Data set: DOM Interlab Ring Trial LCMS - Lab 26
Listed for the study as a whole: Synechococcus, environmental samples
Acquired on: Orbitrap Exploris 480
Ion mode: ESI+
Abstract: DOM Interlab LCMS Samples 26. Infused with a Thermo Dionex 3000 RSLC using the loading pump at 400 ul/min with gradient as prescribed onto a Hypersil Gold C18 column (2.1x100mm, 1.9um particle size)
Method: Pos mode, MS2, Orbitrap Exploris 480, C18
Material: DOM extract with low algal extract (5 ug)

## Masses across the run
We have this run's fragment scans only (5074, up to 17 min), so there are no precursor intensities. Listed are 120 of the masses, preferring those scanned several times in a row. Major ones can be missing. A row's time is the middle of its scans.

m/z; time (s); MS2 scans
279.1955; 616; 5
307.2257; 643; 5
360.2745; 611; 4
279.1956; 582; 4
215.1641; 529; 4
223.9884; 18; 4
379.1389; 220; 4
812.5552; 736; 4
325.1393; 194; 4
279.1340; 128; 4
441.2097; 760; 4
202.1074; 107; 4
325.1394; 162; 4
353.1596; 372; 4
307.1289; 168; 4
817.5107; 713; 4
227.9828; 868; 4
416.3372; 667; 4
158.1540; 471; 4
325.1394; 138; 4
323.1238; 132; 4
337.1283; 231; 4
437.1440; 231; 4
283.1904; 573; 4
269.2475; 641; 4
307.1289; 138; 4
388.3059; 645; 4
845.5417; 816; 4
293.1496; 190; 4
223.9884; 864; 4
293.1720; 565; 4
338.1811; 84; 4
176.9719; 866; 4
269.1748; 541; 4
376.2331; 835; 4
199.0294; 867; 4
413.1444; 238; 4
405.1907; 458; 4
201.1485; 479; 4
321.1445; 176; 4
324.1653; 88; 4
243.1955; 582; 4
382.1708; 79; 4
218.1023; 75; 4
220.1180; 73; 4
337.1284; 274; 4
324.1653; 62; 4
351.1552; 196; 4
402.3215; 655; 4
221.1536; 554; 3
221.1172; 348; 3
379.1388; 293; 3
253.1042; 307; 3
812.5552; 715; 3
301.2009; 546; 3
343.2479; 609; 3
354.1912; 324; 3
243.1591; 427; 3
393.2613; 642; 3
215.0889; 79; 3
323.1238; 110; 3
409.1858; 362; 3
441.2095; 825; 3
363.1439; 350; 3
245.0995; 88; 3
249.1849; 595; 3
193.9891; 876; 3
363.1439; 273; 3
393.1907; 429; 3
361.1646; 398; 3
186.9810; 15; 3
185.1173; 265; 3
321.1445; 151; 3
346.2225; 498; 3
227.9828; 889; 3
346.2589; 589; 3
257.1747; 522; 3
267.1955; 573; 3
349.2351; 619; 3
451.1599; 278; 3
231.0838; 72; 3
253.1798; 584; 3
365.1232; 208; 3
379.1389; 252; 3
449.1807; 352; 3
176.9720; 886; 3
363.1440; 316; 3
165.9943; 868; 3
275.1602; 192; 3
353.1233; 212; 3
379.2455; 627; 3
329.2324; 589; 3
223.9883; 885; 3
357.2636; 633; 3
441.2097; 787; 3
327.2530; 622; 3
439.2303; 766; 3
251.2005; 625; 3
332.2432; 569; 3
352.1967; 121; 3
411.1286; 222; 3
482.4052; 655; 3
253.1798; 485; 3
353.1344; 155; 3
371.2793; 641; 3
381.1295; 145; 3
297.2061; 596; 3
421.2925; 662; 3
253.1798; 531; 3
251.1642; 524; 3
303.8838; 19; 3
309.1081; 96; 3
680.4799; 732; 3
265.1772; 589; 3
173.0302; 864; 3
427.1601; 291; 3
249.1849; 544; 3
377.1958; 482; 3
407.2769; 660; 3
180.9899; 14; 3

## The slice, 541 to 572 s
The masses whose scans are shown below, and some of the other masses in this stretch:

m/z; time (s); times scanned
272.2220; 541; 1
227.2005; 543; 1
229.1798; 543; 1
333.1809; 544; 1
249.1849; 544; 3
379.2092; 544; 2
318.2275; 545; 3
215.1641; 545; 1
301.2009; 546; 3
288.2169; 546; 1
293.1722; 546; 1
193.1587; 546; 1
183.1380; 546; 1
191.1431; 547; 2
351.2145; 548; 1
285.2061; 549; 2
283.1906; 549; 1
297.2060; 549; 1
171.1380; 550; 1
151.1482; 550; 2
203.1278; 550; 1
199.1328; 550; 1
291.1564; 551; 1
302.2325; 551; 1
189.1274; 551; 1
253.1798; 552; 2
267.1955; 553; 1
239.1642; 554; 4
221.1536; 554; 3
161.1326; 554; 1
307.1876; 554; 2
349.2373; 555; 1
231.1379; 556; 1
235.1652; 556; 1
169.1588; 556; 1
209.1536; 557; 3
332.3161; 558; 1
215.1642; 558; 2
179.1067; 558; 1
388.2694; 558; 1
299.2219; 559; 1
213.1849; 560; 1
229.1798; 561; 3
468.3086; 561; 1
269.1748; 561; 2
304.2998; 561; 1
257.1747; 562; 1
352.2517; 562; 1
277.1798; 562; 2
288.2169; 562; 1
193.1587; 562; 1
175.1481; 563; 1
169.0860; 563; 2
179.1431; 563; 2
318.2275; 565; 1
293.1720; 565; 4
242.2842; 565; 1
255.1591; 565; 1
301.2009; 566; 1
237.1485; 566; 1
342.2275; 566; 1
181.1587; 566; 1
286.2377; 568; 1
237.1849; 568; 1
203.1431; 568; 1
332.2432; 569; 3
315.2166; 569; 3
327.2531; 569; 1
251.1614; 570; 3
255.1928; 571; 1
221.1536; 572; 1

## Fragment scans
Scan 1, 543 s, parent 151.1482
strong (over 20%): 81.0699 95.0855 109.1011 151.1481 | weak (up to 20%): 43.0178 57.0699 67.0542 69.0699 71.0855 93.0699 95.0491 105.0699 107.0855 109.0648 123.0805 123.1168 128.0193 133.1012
Composition C11H19+; not identified further. (p = 1.00).
Fragment ions:
- 57.0699 C4H9+ loss of C7H10
- 67.0542 C5H7+ loss of C6H12
- 69.0699 C5H9+ loss of C6H10
- 71.0855 C5H11+ loss of C6H8
- 81.0699 C6H9+ loss of C5H10
- 93.0699 C7H9+ loss of C4H10
- 95.0855 C7H11+ loss of C4H8
- 107.0855 C8H11+ loss of C3H8
- 109.1011 C8H13+ loss of C3H6
- 123.1168 C9H15+ loss of C2H4
- 151.1481 precursor

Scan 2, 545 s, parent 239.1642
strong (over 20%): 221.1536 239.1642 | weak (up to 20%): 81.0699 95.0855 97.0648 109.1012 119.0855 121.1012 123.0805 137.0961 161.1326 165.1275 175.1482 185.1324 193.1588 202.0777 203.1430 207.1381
Composition C14H23O3+; not identified further. (p = 1.00).
Fragment ions:
- 95.0855 C7H11+ loss of C7H12O3
- 109.1012 C8H13+ loss of C6H10O3
- 119.0855 C9H11+ loss of C5H12O3
- 175.1482 C13H19+ loss of CH2O2 + H2O
- 185.1324 C14H17+ loss of 3 H2O
- 193.1588 C13H21O+ loss of CH2O2
- 203.1430 C14H19O+ loss of 2 H2O
- 207.1381 C13H19O2+ loss of CH4O
- 221.1536 C14H21O2+ loss of H2O
- 239.1642 precursor

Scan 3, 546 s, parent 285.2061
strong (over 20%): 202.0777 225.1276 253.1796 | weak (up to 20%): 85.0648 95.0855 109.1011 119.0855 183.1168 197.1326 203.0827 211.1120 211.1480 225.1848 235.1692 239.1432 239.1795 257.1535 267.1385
Ion C16H29O4+, likely [M+H]+ of C16H28O4; structure open.

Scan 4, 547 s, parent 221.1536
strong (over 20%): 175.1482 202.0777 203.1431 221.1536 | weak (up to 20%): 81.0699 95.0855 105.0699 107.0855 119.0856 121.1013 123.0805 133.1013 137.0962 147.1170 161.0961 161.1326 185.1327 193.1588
Composition C14H21O2+; not identified further. (p = 1.00).
Fragment ions:
- 81.0699 C6H9+ loss of C8H12O2
- 95.0855 C7H11+ loss of C7H10O2
- 105.0699 C8H9+ loss of C6H12O2
- 107.0855 C8H11+ loss of C6H10O2
- 119.0856 C9H11+ loss of C5H10O2
- 121.1013 C9H13+ loss of C5H8O2
- 133.1013 C10H13+ loss of C4H8O2
- 137.0962 C9H13O+ loss of C5H8O
- 147.1170 C11H15+ loss of C3H6O2
- 161.0961 C11H13O+ loss of C3H8O
- 161.1326 C12H17+ loss of C2H4O2
- 175.1482 C13H19+ loss of CH2O2
- 185.1327 C14H17+ loss of 2 H2O
- 193.1588 C13H21O+ loss of CO
- 203.1431 C14H19O+ loss of H2O
- 221.1536 precursor

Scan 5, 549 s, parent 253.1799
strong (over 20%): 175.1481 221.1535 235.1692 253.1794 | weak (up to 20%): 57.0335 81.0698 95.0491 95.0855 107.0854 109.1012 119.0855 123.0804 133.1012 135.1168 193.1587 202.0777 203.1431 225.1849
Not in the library, but it fragments like Methyl jasmonate (CCC=CCC1C(=O)CCC1CC(=O)OC) offset by +28.0313 = +C2H4. Ion C15H25O3+, neutral C15H24O3. The formula is firmer than the structure.
Fragment ions:
- 57.0335 C3H5O+ loss of C12H20O2
- 81.0698 C6H9+ loss of C9H16O3
- 95.0491 C6H7O+ loss of C9H18O2
- 95.0855 C7H11+ loss of C8H14O3
- 107.0854 C8H11+ loss of C7H14O3
- 109.1012 C8H13+ loss of C7H12O3
- 119.0855 C9H11+ loss of C6H14O3
- 133.1012 C10H13+ loss of C5H12O3
- 135.1168 C10H15+ loss of C5H10O3
- 175.1481 C13H19+ loss of C2H6O3
- 193.1587 C13H21O+ loss of C2H4O2
- 203.1431 C14H19O+
- 221.1535 C14H21O2+ loss of CH4O
- 235.1692 C15H23O2+ loss of H2O
- 253.1794 precursor

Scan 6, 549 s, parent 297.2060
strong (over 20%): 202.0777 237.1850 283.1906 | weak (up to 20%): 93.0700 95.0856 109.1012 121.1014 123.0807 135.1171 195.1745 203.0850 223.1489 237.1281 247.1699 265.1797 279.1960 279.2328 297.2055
Ion formula probably C17H29O4+.

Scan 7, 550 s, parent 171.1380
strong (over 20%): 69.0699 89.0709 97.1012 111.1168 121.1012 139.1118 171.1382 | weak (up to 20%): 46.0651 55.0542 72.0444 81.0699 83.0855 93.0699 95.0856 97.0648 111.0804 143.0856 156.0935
Tentatively the lipid FA 9:1 methyl ester (C10H18O2, [M+H]+). (p = 0.51).
Fragment ions:
- 55.0542 C4H7+ loss of C6H12O2
- 69.0699 C5H9+ loss of C5H10O2
- 81.0699 C6H9+ loss of C4H10O2
- 83.0855 C6H11+ loss of C4H8O2
- 93.0699 C7H9+
- 95.0856 C7H11+ loss of C3H8O2
- 97.0648 C6H9O+ loss of C4H10O
- 97.1012 C7H13+ loss of C3H6O2
- 111.0804 C7H11O+ loss of C3H8O
- 111.1168 C8H15+ loss of C2H4O2
- 121.1012 C9H13+
- 139.1118 C9H15O+ loss of CH4O
- 171.1382 precursor

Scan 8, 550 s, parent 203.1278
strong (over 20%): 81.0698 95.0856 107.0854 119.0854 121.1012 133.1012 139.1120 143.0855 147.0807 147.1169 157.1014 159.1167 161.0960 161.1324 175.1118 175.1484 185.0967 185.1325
Ion formula probably C10H19O4+. The call may need more than this one scan.

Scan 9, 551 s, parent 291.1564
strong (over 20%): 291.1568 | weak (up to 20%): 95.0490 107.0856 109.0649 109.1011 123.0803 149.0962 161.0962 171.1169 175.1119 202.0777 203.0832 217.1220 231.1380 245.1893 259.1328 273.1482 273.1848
Composition C15H24NaO4+; not identified further. This ion alone may not settle the call.

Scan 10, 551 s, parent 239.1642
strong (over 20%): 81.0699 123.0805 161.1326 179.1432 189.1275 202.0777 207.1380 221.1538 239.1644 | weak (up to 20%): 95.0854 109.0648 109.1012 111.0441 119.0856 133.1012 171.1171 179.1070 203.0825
Composition C14H23O3+; not identified further. (p = 1.00).
Fragment ions:
- 81.0699 C6H9+ loss of C8H14O3
- 95.0854 C7H11+ loss of C7H12O3
- 109.0648 C7H9O+ loss of C7H14O2
- 109.1012 C8H13+ loss of C6H10O3
- 111.0441 C6H7O2+ loss of C8H16O
- 119.0856 C9H11+ loss of C5H12O3
- 133.1012 C10H13+ loss of C4H10O3
- 161.1326 C12H17+ loss of C2H6O3
- 171.1171 C13H15+
- 179.1070 C11H15O2+ loss of C3H8O
- 179.1432 C12H19O+ loss of C2H4O2
- 189.1275 C13H17O+
- 207.1380 C13H19O2+ loss of CH4O
- 221.1538 C14H21O2+ loss of H2O
- 239.1644 precursor

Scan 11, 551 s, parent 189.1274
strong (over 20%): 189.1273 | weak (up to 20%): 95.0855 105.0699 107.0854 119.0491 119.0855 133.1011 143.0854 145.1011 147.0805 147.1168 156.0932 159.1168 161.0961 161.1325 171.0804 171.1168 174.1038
Composition C13H17O+; not identified further. (p = 1.00).
Fragment ions:
- 95.0855 C7H11+ loss of C6H6O
- 105.0699 C8H9+ loss of C5H8O
- 107.0854 C8H11+ loss of C5H6O
- 119.0491 C8H7O+ loss of C5H10
- 119.0855 C9H11+ loss of C4H6O
- 133.1011 C10H13+ loss of C3H4O
- 143.0854 C11H11+ loss of C2H6O
- 145.1011 C11H13+ loss of C2H4O
- 147.0805 C10H11O+ loss of C3H6
- 147.1168 C11H15+ loss of C2H2O
- 156.0932 C12H12+•
- 159.1168 C12H15+ loss of CH2O
- 161.0961 C11H13O+ loss of C2H4
- 161.1325 C12H17+ loss of CO
- 171.1168 C13H15+ loss of H2O
- 174.1038 C12H14O+•
- 189.1273 precursor

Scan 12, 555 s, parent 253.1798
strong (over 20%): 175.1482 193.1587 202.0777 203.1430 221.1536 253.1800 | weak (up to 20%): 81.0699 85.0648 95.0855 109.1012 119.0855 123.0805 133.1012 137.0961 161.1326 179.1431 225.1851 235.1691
Composition C15H25O3+; not identified further. (p = 1.00).
Fragment ions:
- 81.0699 C6H9+ loss of C9H16O3
- 85.0648 C5H9O+ loss of C10H16O2
- 95.0855 C7H11+ loss of C8H14O3
- 109.1012 C8H13+ loss of C7H12O3
- 119.0855 C9H11+ loss of C6H14O3
- 133.1012 C10H13+ loss of C5H12O3
- 137.0961 C9H13O+ loss of C6H12O2
- 161.1326 C12H17+ loss of C3H8O3
- 175.1482 C13H19+ loss of C2H6O3
- 179.1431 C12H19O+ loss of C3H6O2
- 193.1587 C13H21O+ loss of C2H4O2
- 203.1430 C14H19O+
- 221.1536 C14H21O2+ loss of CH4O
- 225.1851 C14H25O2+ loss of CO
- 235.1691 C15H23O2+ loss of H2O
- 253.1800 precursor

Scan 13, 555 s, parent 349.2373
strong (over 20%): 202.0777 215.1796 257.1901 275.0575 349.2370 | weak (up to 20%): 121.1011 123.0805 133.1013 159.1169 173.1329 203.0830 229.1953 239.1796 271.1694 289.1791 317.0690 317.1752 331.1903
Ion C21H33O4+, likely [M+H]+ of C21H32O4; structure open. (p = 0.84).
Fragment ions:
- 121.1011 C9H13+
- 133.1013 C10H13+
- 159.1169 C12H15+ loss of C9H18O4
- 173.1329 C13H17+ loss of C8H16O4
- 215.1796 C16H23+ loss of C5H10O4
- 229.1953 C17H25+ loss of C4H8O4
- 239.1796 C18H23+
- 257.1901 C18H25O+ loss of C3H8O3
- 271.1694 C18H23O2+
- 289.1791 C18H25O3+ loss of C3H8O
- 349.2370 precursor

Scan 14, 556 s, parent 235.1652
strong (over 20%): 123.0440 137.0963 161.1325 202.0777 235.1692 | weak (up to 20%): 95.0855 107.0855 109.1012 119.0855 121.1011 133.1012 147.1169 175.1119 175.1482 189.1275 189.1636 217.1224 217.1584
Low-mass fragments fit 109.1012 C8H13+, 95.0855 C7H11+.

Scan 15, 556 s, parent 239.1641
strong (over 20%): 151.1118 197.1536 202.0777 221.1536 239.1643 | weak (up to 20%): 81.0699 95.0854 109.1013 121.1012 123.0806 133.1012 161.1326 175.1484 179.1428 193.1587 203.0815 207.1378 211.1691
Composition C14H23O3+; not identified further. (p = 1.00).
Fragment ions:
- 81.0699 C6H9+ loss of C8H14O3
- 95.0854 C7H11+ loss of C7H12O3
- 109.1013 C8H13+ loss of C6H10O3
- 121.1012 C9H13+ loss of C5H10O3
- 133.1012 C10H13+ loss of C4H10O3
- 151.1118 C10H15O+ loss of C4H8O2
- 161.1326 C12H17+ loss of C2H6O3
- 175.1484 C13H19+ loss of CH2O2 + H2O
- 179.1428 C12H19O+ loss of C2H4O2
- 193.1587 C13H21O+ loss of CH2O2
- 197.1536 C12H21O2+ loss of C2H2O
- 207.1378 C13H19O2+ loss of CH4O
- 211.1691 C13H23O2+ loss of CO
- 221.1536 C14H21O2+ loss of H2O
- 239.1643 precursor

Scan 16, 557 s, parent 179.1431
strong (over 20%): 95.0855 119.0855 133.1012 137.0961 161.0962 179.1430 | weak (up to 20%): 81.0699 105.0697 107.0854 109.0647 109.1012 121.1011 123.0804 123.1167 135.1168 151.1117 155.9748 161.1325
Composition C12H19O+; not identified further. (p = 1.00).
Fragment ions:
- 81.0699 C6H9+ loss of C6H10O
- 95.0855 C7H11+ loss of C5H8O
- 105.0697 C8H9+ loss of C4H10O
- 107.0854 C8H11+ loss of C4H8O
- 109.0647 C7H9O+ loss of C5H10
- 109.1012 C8H13+ loss of C4H6O
- 119.0855 C9H11+ loss of C3H8O
- 121.1011 C9H13+ loss of C3H6O
- 123.1167 C9H15+ loss of C3H4O
- 133.1012 C10H13+ loss of C2H6O
- 135.1168 C10H15+ loss of C2H4O
- 137.0961 C9H13O+ loss of C3H6
- 151.1117 C10H15O+ loss of C2H4
- 161.1325 C12H17+ loss of H2O
- 179.1430 precursor

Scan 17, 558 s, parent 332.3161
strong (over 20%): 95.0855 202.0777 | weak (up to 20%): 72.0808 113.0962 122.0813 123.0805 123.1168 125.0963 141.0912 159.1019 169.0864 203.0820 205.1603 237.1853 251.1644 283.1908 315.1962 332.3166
Low-mass fragments fit 113.0962 C7H13O+, 95.0855 C7H11+.

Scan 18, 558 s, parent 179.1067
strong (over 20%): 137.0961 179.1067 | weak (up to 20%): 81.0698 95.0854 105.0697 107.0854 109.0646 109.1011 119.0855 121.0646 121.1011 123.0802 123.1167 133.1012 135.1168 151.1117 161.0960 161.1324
Ion C11H15O2+, likely [M+H]+ of C11H14O2; structure open. (p = 0.81).
Fragment ions:
- 81.0698 C6H9+ loss of C5H6O2
- 95.0854 C7H11+ loss of C4H4O2
- 105.0697 C8H9+ loss of C3H6O2
- 107.0854 C8H11+ loss of C3H4O2
- 109.0646 C7H9O+ loss of C4H6O
- 109.1011 C8H13+ loss of C3H2O2
- 119.0855 C9H11+ loss of C2H4O2
- 121.0646 C8H9O+ loss of C3H6O
- 121.1011 C9H13+ loss of C2H2O2
- 123.1167 C9H15+ loss of C2O2
- 133.1012 C10H13+ loss of CH2O2
- 135.1168 C10H15+ loss of CO2
- 137.0961 C9H13O+ loss of C2H2O
- 151.1117 C10H15O+ loss of CO
- 161.0960 C11H13O+ loss of H2O
- 179.1067 precursor
Chance of each structure for C11H14O2 [M+H]+:
- 3-acetyl-2,4,4-trimethylcyclohexa-2,5-dien-1-one, CC(=O)C1=C(C)C(=O)C=CC1(C)C, p=0.16
- 2,6-dimethyl-6-(2-oxopropyl)cyclohexa-2,4-dien-1-one, CC(=O)CC1(C)C=CC=C(C)C1=O, p=0.10
- 5-acetyl-4,6,6-trimethylcyclohexa-2,4-dien-1-one, CC(=O)C1=C(C)C=CC(=O)C1(C)C, p=0.07
- other, p=0.67

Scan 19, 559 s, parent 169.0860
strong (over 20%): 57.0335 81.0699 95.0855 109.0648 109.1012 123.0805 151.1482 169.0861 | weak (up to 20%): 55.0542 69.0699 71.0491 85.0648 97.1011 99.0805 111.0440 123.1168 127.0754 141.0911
Composition C9H13O3+; not identified further. (p = 0.99).
Fragment ions:
- 55.0542 C4H7+ loss of C5H6O3
- 57.0335 C3H5O+ loss of C6H8O2
- 69.0699 C5H9+ loss of C4H4O3
- 71.0491 C4H7O+ loss of C5H6O2
- 81.0699 C6H9+ loss of C3H4O3
- 85.0648 C5H9O+ loss of C4H4O2
- 95.0855 C7H11+ loss of C2H2O3
- 97.1011 C7H13+ loss of C2O3
- 99.0805 C6H11O+ loss of C3H2O2
- 109.0648 C7H9O+ loss of C2H4O2
- 111.0440 C6H7O2+ loss of C3H6O
- 127.0754 C7H11O2+ loss of C2H2O
- 141.0911 C8H13O2+ loss of CO
- 169.0861 precursor

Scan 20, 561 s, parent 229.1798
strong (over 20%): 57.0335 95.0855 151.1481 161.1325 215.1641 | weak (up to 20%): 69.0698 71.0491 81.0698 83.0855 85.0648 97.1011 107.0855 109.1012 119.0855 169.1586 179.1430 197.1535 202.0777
Ion C13H25O3+, likely [M+H]+ of C13H24O3; structure open. (p = 0.97).
Fragment ions:
- 57.0335 C3H5O+ loss of C10H20O2
- 69.0698 C5H9+ loss of C8H16O3
- 71.0491 C4H7O+ loss of C9H18O2
- 81.0698 C6H9+ loss of C7H16O3
- 83.0855 C6H11+ loss of C7H14O3
- 85.0648 C5H9O+ loss of C8H16O2
- 95.0855 C7H11+ loss of C6H14O3
- 97.1011 C7H13+ loss of C6H12O3
- 107.0855 C8H11+
- 109.1012 C8H13+ loss of C5H12O3
- 119.0855 C9H11+
- 151.1481 C11H19+ loss of C2H6O3
- 161.1325 C12H17+
- 169.1586 C11H21O+ loss of C2H4O2
- 179.1430 C12H19O+
- 197.1535 C12H21O2+ loss of CH4O
- 215.1641 C12H23O3+ loss of CH2

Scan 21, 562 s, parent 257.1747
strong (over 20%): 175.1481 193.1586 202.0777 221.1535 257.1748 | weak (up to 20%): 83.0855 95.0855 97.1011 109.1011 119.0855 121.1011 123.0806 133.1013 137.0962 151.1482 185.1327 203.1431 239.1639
Ion C14H25O4+, likely [M+H]+ of C14H24O4; structure open. (p = 0.95).
Fragment ions:
- 83.0855 C6H11+ loss of C8H14O4
- 95.0855 C7H11+ loss of C7H14O4
- 97.1011 C7H13+ loss of C7H12O4
- 109.1011 C8H13+ loss of C6H12O4
- 119.0855 C9H11+
- 121.1011 C9H13+ loss of C5H12O4
- 133.1013 C10H13+
- 137.0962 C9H13O+ loss of C5H12O3
- 151.1482 C11H19+ loss of C3H6O4
- 175.1481 C13H19+
- 185.1327 C14H17+
- 193.1586 C13H21O+ loss of CH2O2 + H2O
- 203.1431 C14H19O+ loss of 3 H2O
- 221.1535 C14H21O2+ loss of 2 H2O
- 239.1639 C14H23O3+ loss of H2O
- 257.1748 precursor

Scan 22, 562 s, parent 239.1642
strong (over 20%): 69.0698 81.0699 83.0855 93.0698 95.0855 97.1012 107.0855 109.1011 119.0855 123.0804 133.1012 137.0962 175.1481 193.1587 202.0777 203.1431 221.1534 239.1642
Composition C14H23O3+; not identified further. (p = 1.00).
Fragment ions:
- 69.0698 C5H9+ loss of C9H14O3
- 81.0699 C6H9+ loss of C8H14O3
- 83.0855 C6H11+ loss of C8H12O3
- 93.0698 C7H9+ loss of C7H14O3
- 95.0855 C7H11+ loss of C7H12O3
- 97.1012 C7H13+ loss of C7H10O3
- 107.0855 C8H11+ loss of C6H12O3
- 109.1011 C8H13+ loss of C6H10O3
- 119.0855 C9H11+ loss of C5H12O3
- 133.1012 C10H13+ loss of C4H10O3
- 137.0962 C9H13O+ loss of C5H10O2
- 175.1481 C13H19+ loss of CH2O2 + H2O
- 193.1587 C13H21O+ loss of CH2O2
- 203.1431 C14H19O+ loss of 2 H2O
- 221.1534 C14H21O2+ loss of H2O
- 239.1642 precursor

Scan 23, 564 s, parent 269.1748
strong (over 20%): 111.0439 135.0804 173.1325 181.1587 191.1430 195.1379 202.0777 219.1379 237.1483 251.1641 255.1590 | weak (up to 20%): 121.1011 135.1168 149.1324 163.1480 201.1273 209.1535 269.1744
Composition C15H25O4+; not identified further. May be an in-source fragment. (p = 1.00).
Fragment ions:
- 111.0439 C6H7O2+ loss of C9H18O2
- 121.1011 C9H13+ loss of C6H12O4
- 135.0804 C9H11O+ loss of C6H14O3
- 135.1168 C10H15+ loss of C5H10O4
- 149.1324 C11H17+ loss of C4H8O4
- 163.1480 C12H19+ loss of C3H6O4
- 173.1325 C13H17+
- 181.1587 C12H21O+ loss of C3H4O3
- 191.1430 C13H19O+ loss of C2H6O3
- 195.1379 C12H19O2+ loss of C3H6O2
- 201.1273 C14H17O+
- 209.1535 C13H21O2+ loss of C2H4O2
- 219.1379 C14H19O2+
- 237.1483 C14H21O3+ loss of CH4O
- 251.1641 C15H23O3+ loss of H2O
- 255.1590 C14H23O4+ loss of CH2
- 269.1744 precursor

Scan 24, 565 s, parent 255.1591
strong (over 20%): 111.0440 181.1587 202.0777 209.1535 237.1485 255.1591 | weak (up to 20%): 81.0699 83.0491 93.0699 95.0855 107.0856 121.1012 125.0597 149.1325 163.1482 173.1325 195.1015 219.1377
Composition C14H23O4+; not identified further. (p = 1.00).
Fragment ions:
- 81.0699 C6H9+ loss of C8H14O4
- 83.0491 C5H7O+ loss of C9H16O3
- 93.0699 C7H9+ loss of C7H14O4
- 95.0855 C7H11+ loss of C7H12O4
- 107.0856 C8H11+ loss of C6H12O4
- 111.0440 C6H7O2+ loss of C8H16O2
- 121.1012 C9H13+ loss of C5H10O4
- 125.0597 C7H9O2+ loss of C7H14O2
- 149.1325 C11H17+ loss of C3H6O4
- 163.1482 C12H19+ loss of C2H4O4
- 173.1325 C13H17+
- 181.1587 C12H21O+ loss of C2H2O3
- 195.1015 C11H15O3+ loss of C3H8O
- 209.1535 C13H21O2+ loss of CH2O2
- 219.1377 C14H19O2+ loss of 2 H2O
- 237.1485 C14H21O3+ loss of H2O
- 255.1591 precursor

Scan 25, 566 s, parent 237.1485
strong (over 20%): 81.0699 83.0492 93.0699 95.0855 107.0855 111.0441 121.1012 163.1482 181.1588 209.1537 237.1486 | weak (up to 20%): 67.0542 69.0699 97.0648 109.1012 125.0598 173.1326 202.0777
Composition C14H21O3+; not identified further. (p = 1.00).
Fragment ions:
- 67.0542 C5H7+ loss of C9H14O3
- 69.0699 C5H9+ loss of C9H12O3
- 81.0699 C6H9+ loss of C8H12O3
- 83.0492 C5H7O+ loss of C9H14O2
- 93.0699 C7H9+ loss of C7H12O3
- 95.0855 C7H11+ loss of C7H10O3
- 97.0648 C6H9O+ loss of C8H12O2
- 107.0855 C8H11+ loss of C6H10O3
- 109.1012 C8H13+ loss of C6H8O3
- 111.0441 C6H7O2+ loss of C8H14O
- 121.1012 C9H13+ loss of C5H8O3
- 125.0598 C7H9O2+ loss of C7H12O
- 163.1482 C12H19+ loss of C2H2O3
- 173.1326 C13H17+ loss of CH2O2 + H2O
- 181.1588 C12H21O+ loss of C2O2
- 209.1537 C13H21O2+ loss of CO
- 237.1486 precursor

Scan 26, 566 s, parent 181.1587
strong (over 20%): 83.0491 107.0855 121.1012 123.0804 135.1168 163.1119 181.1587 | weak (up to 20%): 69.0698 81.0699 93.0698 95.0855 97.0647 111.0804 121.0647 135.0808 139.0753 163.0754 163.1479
Composition C12H21O+; not identified further. (p = 1.00).
Fragment ions:
- 69.0698 C5H9+ loss of C7H12O
- 81.0699 C6H9+ loss of C6H12O
- 83.0491 C5H7O+ loss of C7H14
- 93.0698 C7H9+ loss of C5H12O
- 95.0855 C7H11+ loss of C5H10O
- 97.0647 C6H9O+ loss of C6H12
- 107.0855 C8H11+ loss of C4H10O
- 111.0804 C7H11O+ loss of C5H10
- 121.1012 C9H13+ loss of C3H8O
- 135.1168 C10H15+ loss of C2H6O
- 163.1479 C12H19+ loss of H2O
- 181.1587 precursor

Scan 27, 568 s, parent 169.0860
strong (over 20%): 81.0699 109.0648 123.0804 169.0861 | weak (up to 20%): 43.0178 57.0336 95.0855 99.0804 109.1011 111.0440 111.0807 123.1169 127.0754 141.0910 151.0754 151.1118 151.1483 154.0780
Ion C9H13O3+, likely [M+H]+ of C9H12O3; structure open. (p = 0.81).
Fragment ions:
- 43.0178 C2H3O+ loss of C7H10O2
- 57.0336 C3H5O+ loss of C6H8O2
- 81.0699 C6H9+ loss of C3H4O3
- 95.0855 C7H11+ loss of C2H2O3
- 99.0804 C6H11O+ loss of C3H2O2
- 109.0648 C7H9O+ loss of C2H4O2
- 111.0440 C6H7O2+ loss of C3H6O
- 111.0807 C7H11O+ loss of C2H2O2
- 127.0754 C7H11O2+ loss of C2H2O
- 141.0910 C8H13O2+ loss of CO
- 151.0754 C9H11O2+ loss of H2O
- 169.0861 precursor
Chance of each structure for C9H12O3 [M+H]+:
- 3-methyl-2-(3-oxobutyl)-2H-furan-5-one, CC(=O)CCC1OC(=O)C=C1C, p=0.27
- 3,5-dimethyl-5-(2-oxopropyl)furan-2-one, CC(=O)CC1(C)C=C(C)C(=O)O1, p=0.14
- CC(=O)CCC1=C(C)COC1=O (in silico), p=0.05
- other, p=0.54

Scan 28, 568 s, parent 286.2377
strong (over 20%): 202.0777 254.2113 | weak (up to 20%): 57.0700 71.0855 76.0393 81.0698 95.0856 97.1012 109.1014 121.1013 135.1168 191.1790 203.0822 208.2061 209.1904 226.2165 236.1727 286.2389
Ion C16H32NO3+, likely [M+H]+ of C16H31NO3; structure open. (p = 0.79).
Fragment ions:
- 57.0700 C4H9+
- 71.0855 C5H11+
- 76.0393 C2H6NO2+
- 81.0698 C6H9+
- 95.0856 C7H11+ loss of C9H21NO3
- 97.1012 C7H13+ loss of C9H19NO3
- 109.1014 C8H13+ loss of C8H19NO3
- 121.1013 C9H13+
- 135.1168 C10H15+
- 191.1790 C14H23+
- 208.2061 C14H26N+ loss of C2H6O3
- 209.1904 C14H25O+ loss of C2H7NO2
- 226.2165 C14H28NO+ loss of C2H4O2
- 254.2113 C15H28NO2+ loss of CH4O
- 286.2389 precursor

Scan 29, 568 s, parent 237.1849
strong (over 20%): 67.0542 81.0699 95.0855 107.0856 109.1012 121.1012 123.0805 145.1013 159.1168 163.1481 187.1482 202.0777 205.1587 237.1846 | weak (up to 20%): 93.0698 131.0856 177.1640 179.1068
Composition C15H25O2+; not identified further. (p = 1.00).
Fragment ions:
- 67.0542 C5H7+ loss of C10H18O2
- 81.0699 C6H9+ loss of C9H16O2
- 93.0698 C7H9+ loss of C8H16O2
- 95.0855 C7H11+ loss of C8H14O2
- 107.0856 C8H11+ loss of C7H14O2
- 109.1012 C8H13+ loss of C7H12O2
- 121.1012 C9H13+ loss of C6H12O2
- 159.1168 C12H15+
- 163.1481 C12H19+ loss of C3H6O2
- 177.1640 C13H21+ loss of C2H4O2
- 179.1068 C11H15O2+ loss of C4H10
- 187.1482 C14H19+
- 205.1587 C14H21O+ loss of CH4O
- 237.1846 precursor

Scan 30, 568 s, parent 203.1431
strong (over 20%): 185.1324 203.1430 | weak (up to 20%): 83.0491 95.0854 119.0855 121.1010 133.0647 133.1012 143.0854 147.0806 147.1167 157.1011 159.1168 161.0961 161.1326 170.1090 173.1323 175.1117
Composition C14H19O+; not identified further. (p = 1.00).
Fragment ions:
- 83.0491 C5H7O+ loss of C9H12
- 119.0855 C9H11+ loss of C5H8O
- 133.1012 C10H13+ loss of C4H6O
- 143.0854 C11H11+ loss of C3H8O
- 157.1011 C12H13+ loss of C2H6O
- 159.1168 C12H15+ loss of C2H4O
- 161.0961 C11H13O+ loss of C3H6
- 161.1326 C12H17+ loss of C2H2O
- 170.1090 C13H14+•
- 175.1117 C12H15O+ loss of C2H4
- 185.1324 C14H17+ loss of H2O
- 203.1430 precursor

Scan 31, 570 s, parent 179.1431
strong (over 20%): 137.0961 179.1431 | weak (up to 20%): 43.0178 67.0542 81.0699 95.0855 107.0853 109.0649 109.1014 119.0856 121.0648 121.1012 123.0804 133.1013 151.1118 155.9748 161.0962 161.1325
Composition C12H19O+; not identified further. (p = 1.00).
Fragment ions:
- 43.0178 C2H3O+ loss of C10H16
- 67.0542 C5H7+ loss of C7H12O
- 81.0699 C6H9+ loss of C6H10O
- 95.0855 C7H11+ loss of C5H8O
- 107.0853 C8H11+ loss of C4H8O
- 109.0649 C7H9O+ loss of C5H10
- 109.1014 C8H13+ loss of C4H6O
- 119.0856 C9H11+ loss of C3H8O
- 121.0648 C8H9O+ loss of C4H10
- 121.1012 C9H13+ loss of C3H6O
- 133.1013 C10H13+ loss of C2H6O
- 137.0961 C9H13O+ loss of C3H6
- 151.1118 C10H15O+ loss of C2H4
- 161.1325 C12H17+ loss of H2O
- 179.1431 precursor

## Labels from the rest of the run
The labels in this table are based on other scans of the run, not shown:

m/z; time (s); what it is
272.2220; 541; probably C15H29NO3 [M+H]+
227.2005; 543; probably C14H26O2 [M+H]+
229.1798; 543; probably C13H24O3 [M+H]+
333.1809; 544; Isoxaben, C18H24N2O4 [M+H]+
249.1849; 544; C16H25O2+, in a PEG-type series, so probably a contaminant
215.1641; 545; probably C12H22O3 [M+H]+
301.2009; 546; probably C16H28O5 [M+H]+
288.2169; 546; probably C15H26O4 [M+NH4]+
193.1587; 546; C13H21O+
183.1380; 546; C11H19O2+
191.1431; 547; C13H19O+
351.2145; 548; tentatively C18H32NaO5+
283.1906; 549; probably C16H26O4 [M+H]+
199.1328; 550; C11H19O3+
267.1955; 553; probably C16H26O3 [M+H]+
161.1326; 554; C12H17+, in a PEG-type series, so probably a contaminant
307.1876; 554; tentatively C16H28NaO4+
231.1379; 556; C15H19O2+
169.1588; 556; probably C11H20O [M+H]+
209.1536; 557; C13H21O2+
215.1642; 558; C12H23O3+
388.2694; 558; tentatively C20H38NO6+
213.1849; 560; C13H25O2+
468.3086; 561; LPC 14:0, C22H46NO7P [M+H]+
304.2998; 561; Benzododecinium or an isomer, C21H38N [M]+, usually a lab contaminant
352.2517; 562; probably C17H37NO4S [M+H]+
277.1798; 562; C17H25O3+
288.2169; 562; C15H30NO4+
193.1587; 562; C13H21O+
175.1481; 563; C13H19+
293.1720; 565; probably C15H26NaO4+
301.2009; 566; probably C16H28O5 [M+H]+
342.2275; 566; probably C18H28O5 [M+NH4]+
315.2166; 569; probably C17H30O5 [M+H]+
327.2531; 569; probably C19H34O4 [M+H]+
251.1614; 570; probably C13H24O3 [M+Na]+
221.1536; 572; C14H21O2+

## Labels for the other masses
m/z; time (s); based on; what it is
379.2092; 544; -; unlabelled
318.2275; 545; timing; probably [M+NH4]+ of the molecule that gives 301.2009 (C16H28O5)
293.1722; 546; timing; probably [M+Na]+ of the molecule that gives 288.2169 (C15H26O4)
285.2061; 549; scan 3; probably C16H28O4 [M+H]+
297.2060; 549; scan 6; tentatively C17H29O4+
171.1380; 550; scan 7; tentatively FA 9:1 methyl ester, C10H18O2 [M+H]+
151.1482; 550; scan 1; C11H19+
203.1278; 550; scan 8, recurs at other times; tentatively C10H19O4+ (perhaps background, or a peak's tail)
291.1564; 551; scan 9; probably C15H24NaO4+
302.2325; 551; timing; probably [M+NH4]+ of the molecule that gives 285.2061 (C16H28O4)
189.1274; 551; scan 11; C13H17O+
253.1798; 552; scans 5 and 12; C15H25O3+
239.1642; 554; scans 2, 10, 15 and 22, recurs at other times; C14H23O3+ (perhaps background, or a peak's tail)
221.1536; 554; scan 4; C14H21O2+
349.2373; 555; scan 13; probably C21H32O4 [M+H]+
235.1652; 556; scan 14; unlabelled
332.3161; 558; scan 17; unlabelled
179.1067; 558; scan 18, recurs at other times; probably C11H14O2 [M+H]+ (perhaps background, or a peak's tail)
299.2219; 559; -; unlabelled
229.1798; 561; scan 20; probably C13H24O3 [M+H]+
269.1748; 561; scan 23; C15H25O4+
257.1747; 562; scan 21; probably C14H24O4 [M+H]+
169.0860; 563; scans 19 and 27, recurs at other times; probably C9H12O3 [M+H]+ (perhaps background, or a peak's tail)
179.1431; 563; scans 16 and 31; C12H19O+
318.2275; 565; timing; probably [M+NH4]+ of the molecule that gives 301.2009 (C16H28O5)
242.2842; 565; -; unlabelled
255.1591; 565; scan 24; C14H23O4+
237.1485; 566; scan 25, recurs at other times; C14H21O3+ (perhaps background, or a peak's tail)
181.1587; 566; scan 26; C12H21O+, in a PEG-type series, so probably a contaminant
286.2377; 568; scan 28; probably C16H31NO3 [M+H]+
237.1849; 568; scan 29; C15H25O2+
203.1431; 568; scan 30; C14H19O+
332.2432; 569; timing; probably [M+NH4]+ of the molecule that gives 315.2166 (C17H30O5)
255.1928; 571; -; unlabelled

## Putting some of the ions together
- At 546 s, 2 masses probably come from one molecule, C16H28O5: 301.2009 [M+H]+ and 318.2275 [M+NH4]+.
- At 546 s, 2 masses probably come from one molecule, C15H26O4: 288.2169 [M+NH4]+ and 293.1722 [M+Na]+.
- At 549 s, 2 masses probably come from one molecule, C16H28O4: 285.2061 [M+H]+ and 302.2325 [M+NH4]+.
- At 566 s, 2 masses probably come from one molecule, C16H28O5: 301.2009 [M+H]+ and 318.2275 [M+NH4]+.
- At 569 s, 2 masses probably come from one molecule, C17H30O5: 315.2166 [M+H]+ and 332.2432 [M+NH4]+.